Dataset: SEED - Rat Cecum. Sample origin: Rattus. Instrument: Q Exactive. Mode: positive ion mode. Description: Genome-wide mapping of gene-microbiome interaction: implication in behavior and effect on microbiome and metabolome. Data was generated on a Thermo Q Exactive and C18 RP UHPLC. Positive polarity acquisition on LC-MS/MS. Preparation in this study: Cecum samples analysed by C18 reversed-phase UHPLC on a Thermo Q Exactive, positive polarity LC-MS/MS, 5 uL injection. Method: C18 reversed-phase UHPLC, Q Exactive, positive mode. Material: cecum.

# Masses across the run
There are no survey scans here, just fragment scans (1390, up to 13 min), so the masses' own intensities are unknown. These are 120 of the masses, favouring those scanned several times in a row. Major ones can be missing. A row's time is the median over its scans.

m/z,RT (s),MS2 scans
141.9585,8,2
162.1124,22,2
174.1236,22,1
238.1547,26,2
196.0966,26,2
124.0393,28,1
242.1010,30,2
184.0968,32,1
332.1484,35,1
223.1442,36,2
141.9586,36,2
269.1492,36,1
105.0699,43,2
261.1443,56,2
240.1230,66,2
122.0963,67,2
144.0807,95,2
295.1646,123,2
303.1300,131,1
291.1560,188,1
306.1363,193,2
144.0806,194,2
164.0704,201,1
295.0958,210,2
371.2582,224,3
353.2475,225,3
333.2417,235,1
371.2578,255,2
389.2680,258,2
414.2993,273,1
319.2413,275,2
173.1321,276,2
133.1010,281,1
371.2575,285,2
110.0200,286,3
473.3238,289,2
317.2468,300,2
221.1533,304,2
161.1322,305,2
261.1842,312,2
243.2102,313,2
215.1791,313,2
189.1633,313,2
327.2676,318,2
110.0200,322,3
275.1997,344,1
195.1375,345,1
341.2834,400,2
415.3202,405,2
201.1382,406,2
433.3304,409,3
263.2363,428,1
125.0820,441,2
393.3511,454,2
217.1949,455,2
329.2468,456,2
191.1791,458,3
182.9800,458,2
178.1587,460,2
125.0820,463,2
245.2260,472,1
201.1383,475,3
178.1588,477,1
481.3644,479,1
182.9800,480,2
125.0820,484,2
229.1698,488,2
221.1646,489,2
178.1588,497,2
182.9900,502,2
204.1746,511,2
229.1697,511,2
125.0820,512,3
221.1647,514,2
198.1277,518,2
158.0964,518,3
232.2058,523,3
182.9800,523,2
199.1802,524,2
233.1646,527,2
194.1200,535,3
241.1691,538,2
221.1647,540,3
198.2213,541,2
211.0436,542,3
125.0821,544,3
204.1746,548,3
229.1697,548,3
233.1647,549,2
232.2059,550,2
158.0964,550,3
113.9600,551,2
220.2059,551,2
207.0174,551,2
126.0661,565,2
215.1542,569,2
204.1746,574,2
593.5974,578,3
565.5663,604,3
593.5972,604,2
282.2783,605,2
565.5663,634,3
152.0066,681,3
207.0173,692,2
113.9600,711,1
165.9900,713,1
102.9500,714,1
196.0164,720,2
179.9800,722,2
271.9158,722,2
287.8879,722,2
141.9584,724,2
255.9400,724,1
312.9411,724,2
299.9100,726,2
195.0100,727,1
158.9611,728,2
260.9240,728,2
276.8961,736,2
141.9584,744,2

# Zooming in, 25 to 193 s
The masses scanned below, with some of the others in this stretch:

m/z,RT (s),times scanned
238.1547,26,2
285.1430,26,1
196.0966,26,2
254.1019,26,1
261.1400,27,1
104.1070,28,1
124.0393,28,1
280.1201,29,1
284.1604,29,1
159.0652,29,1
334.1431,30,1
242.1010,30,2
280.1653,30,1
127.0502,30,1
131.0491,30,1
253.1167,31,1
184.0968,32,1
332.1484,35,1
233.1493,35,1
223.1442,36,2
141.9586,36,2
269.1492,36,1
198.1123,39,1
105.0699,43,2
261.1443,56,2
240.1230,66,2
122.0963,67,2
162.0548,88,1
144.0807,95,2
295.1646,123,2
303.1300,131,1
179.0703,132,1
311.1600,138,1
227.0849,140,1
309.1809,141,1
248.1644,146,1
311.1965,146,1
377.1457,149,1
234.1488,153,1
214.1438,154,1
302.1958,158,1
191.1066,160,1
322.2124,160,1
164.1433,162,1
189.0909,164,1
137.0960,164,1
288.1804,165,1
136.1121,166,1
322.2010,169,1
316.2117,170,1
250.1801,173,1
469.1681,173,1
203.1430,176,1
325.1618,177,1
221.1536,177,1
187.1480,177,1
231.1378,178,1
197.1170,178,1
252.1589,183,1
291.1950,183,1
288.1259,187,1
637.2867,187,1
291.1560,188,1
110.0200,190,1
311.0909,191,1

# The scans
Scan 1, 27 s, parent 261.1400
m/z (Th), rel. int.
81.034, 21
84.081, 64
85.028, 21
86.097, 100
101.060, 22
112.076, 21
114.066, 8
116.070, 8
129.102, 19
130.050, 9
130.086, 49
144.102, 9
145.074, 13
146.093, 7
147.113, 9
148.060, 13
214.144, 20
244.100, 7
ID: Low-mass fragments fit 147.113 C6H15N2O2+, 146.093 C5H12N3O2+, 86.097 C5H12N+, 84.081 C5H10N+. Commonly read as 86.097 (leucine or isoleucine immonium), 84.081 (lysine or pipecolate immonium), though other structures fit.

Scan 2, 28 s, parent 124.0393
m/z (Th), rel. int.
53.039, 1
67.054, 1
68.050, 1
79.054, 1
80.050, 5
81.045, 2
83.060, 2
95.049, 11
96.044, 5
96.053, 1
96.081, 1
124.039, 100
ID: Mass differences fit CO to 96.044, CO2 to 80.050. Ion formula C6H6NO2+; adduct and structure open.

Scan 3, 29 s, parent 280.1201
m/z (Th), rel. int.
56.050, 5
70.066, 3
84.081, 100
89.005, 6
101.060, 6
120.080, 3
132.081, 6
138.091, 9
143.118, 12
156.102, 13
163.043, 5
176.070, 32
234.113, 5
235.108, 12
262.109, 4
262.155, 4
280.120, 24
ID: Low-mass fragments fit 156.102 C8H14NO2+, 138.091 C8H12NO+, 132.081 C9H10N+, 101.060 C5H9O2+, 84.081 C5H10N+. Commonly read as 84.081 (lysine or pipecolate immonium), though other structures fit. Candidate ion formulas, none certain: C11H22NO5S+, score 0.70; C14H19ClN3O+, score 0.08. The first would be C11H21NO5S as [M+H]+.

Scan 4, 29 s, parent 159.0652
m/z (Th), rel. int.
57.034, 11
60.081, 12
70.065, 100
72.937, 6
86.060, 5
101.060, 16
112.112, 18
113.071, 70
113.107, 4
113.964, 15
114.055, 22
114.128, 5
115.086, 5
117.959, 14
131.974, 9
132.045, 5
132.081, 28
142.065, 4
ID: Low-mass fragments fit 114.055 C5H8NO2+, 113.071 C5H9N2O+, 101.060 C5H9O2+, 57.034 C3H5O+.

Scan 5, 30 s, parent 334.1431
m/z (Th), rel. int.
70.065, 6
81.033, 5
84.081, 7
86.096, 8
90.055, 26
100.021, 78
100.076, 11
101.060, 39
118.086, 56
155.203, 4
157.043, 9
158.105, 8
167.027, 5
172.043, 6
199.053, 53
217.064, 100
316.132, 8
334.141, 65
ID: Low-mass fragments fit 118.086 C5H12NO2+, 101.060 C5H9O2+, 100.076 C5H10NO+, 90.055 C3H8NO2+, 86.096 C5H12N+.

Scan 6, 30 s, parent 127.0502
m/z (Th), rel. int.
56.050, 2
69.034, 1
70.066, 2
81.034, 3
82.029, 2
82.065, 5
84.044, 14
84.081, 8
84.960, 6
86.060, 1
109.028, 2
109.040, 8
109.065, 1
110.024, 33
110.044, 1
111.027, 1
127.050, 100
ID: Mass differences fit NH3 to 110.024, H2O to 109.040, HNCO to 84.044. Likely Thymine, Cc1cnc(O)nc1O (C5H6N2O2, [M+H]+). Class: Diazines.
Possible structures for C5H6N2O2 [M+H]+ (probability): 0.88 Thymine, Cc1cnc(O)nc1O; 0.12 none of these

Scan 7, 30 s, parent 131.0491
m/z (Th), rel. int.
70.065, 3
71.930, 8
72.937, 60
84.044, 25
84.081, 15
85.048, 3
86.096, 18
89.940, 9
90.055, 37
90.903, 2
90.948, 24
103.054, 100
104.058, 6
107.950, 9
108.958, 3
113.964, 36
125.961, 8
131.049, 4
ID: Mass differences fit CO to 103.054. Low-mass fragments fit 103.054 C8H7+, 84.081 C5H10N+.

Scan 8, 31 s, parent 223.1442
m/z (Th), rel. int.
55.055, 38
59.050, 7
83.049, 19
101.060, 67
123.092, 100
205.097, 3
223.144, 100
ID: Tentative composition C12H19N2O2+.

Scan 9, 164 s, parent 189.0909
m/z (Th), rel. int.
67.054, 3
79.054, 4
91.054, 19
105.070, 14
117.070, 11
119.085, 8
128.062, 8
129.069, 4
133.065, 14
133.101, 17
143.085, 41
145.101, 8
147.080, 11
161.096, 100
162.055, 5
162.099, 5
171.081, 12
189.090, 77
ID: Ion formula C12H13O2+; adduct and structure open.

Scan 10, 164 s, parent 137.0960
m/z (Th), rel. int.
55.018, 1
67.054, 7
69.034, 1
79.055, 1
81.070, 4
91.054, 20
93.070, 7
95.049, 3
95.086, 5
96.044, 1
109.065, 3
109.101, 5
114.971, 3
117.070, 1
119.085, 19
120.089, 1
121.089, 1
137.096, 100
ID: Ion formula C9H13O+; adduct and structure open.

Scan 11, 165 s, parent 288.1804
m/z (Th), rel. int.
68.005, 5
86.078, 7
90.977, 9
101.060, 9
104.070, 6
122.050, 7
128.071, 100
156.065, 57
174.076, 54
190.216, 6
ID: Ion C14H26NO5+, likely [M+H]+ of C14H25NO5; structure open. Class: Carboxylic acids and derivatives.

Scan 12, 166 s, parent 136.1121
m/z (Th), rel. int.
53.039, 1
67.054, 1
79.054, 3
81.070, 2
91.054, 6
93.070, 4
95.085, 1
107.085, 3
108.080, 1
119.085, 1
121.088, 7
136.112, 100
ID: Ion formula C9H14N+; adduct and structure open.

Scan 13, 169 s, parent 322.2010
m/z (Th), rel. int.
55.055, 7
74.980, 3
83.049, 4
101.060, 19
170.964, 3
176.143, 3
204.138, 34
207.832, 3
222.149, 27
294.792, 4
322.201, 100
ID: Ion formula C18H28NO4+; adduct and structure open.

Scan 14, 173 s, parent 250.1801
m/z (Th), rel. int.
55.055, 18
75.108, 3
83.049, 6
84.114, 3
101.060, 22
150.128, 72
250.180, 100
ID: Ion formula C15H24NO2+; adduct and structure open.

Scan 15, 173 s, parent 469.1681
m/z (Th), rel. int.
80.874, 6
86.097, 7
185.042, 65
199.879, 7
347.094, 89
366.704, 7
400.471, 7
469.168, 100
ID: Tentative composition C20H30NaO11+.
Possible structures for C20H30O11 [M+Na]+ (probability): 0.10 CCc1ccc(OC2OC(CO)C(OC3OC(CO)C(O)C(O)C3O)C(O)C2O)cc1; 0.06 CCc1ccc(OC2OC(CO)C(O)C(O)C2OC2OC(CO)C(O)C(O)C2O)cc1 (in silico); 0.84 none of these

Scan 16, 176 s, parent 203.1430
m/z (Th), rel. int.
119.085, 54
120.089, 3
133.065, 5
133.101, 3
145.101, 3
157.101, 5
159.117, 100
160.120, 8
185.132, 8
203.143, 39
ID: Ion formula C14H19O+; adduct and structure open. Possibly formed in the source.

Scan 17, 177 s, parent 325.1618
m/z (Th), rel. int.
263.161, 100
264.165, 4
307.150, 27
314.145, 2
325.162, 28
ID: Ion C15H26NaO6+, likely [M+Na]+ of C15H26O6; structure open.

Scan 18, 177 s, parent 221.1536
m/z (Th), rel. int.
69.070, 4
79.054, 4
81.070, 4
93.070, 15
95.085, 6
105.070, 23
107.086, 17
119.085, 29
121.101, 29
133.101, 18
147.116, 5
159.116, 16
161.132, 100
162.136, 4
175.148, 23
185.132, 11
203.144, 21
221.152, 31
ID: Ion C14H21O2+, likely [M+H]+ of C14H20O2; structure open.

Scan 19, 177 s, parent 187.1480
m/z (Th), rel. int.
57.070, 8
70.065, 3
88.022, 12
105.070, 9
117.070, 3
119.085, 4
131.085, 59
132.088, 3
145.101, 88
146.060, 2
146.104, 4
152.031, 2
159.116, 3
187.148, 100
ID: Ion formula C14H19+; adduct and structure open.

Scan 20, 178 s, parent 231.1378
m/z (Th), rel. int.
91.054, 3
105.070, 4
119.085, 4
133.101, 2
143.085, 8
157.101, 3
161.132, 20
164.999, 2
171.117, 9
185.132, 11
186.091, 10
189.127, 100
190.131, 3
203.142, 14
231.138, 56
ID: Ion formula C15H19O2+; adduct and structure open.

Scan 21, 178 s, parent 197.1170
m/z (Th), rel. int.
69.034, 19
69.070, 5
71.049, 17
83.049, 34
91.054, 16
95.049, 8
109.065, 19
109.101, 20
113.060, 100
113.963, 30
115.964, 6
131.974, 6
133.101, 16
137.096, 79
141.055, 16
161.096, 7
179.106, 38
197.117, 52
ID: Ion formula C11H17O3+; adduct and structure open.

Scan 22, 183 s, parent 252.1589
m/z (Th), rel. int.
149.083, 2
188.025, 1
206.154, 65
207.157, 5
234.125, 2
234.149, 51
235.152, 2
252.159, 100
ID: Ion C14H22NO3+, likely [M+H]+ of C14H21NO3; structure open.
Possible structures for C14H21NO3 [M+H]+ (probability): 0.10 CC(C)CC(NCCc1ccc(O)cc1)C(=O)O; 0.06 8-(5-hydroxy-6-methyl-2-pyridinyl)octanoic acid, Cc1nc(CCCCCCCC(=O)O)ccc1O; 0.05 2-[(2-hydroxy-2-phenylethyl)amino]-4-methylpentanoic acid, CC(C)CC(NCC(O)c1ccccc1)C(=O)O; 0.79 none of these

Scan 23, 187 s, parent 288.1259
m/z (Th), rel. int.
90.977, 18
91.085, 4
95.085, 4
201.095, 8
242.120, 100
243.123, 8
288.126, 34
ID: Ion formula C13H22NO4S+; adduct and structure open. Class: Carboxylic acids and derivatives.

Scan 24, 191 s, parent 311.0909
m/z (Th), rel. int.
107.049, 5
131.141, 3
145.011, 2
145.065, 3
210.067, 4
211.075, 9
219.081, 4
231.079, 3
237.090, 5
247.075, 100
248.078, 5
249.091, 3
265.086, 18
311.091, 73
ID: Ion formula C18H15O5+; adduct and structure open.

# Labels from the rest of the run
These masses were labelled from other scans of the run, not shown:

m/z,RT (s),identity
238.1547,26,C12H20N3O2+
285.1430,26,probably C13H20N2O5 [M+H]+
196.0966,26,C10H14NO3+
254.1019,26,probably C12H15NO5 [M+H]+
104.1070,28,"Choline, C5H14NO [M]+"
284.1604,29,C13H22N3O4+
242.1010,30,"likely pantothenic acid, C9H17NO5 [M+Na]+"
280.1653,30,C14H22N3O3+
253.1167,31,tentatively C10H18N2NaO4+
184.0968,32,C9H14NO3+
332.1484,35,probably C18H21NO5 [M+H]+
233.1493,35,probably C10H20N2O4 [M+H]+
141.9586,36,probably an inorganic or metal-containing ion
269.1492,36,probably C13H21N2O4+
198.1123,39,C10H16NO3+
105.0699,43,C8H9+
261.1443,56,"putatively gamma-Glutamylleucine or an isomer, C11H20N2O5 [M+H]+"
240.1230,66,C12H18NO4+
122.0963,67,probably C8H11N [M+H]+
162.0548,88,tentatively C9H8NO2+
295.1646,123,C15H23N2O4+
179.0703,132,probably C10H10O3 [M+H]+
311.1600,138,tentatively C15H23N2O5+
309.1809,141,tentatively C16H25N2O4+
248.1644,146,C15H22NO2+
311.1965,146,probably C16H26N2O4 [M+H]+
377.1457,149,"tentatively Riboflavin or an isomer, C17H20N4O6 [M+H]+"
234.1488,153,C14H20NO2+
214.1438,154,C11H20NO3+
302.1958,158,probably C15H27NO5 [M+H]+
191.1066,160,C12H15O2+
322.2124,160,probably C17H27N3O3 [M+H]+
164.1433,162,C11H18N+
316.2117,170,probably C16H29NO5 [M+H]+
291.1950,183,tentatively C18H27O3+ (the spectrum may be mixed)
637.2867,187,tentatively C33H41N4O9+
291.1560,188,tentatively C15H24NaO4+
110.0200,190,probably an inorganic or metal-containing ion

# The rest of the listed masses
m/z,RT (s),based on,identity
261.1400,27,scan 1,no label
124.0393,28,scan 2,probably C6H6NO2+
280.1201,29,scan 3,no label
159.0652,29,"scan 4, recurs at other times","no label (perhaps background, or a peak's tail)"
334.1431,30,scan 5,no label
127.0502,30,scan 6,"likely Thymine, C5H6N2O2 [M+H]+"
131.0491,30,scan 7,no label
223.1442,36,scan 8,tentatively C12H19N2O2+
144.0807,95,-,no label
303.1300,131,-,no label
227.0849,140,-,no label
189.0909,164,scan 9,C12H13O2+
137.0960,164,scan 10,C9H13O+
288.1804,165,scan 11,probably C14H25NO5 [M+H]+
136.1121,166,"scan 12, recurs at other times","C9H14N+ (perhaps background, or a peak's tail)"
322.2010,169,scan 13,C18H28NO4+
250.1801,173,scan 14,C15H24NO2+
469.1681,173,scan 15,tentatively C20H30NaO11+
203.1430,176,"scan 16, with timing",probably [M+H-H2O]+ of the molecule that gives 221.1536 (C14H20O2)
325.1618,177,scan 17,probably C15H26O6 [M+Na]+
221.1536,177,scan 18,probably C14H20O2 [M+H]+
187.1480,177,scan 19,C14H19+
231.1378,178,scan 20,C15H19O2+
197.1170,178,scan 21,C11H17O3+
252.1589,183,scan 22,probably C14H21NO3 [M+H]+
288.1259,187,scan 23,C13H22NO4S+
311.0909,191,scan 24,C18H15O5+

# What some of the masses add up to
- At 177 s, 2 masses probably come from one molecule, C14H20O2: 221.1536 [M+H]+ and 203.1430 [M+H-H2O]+.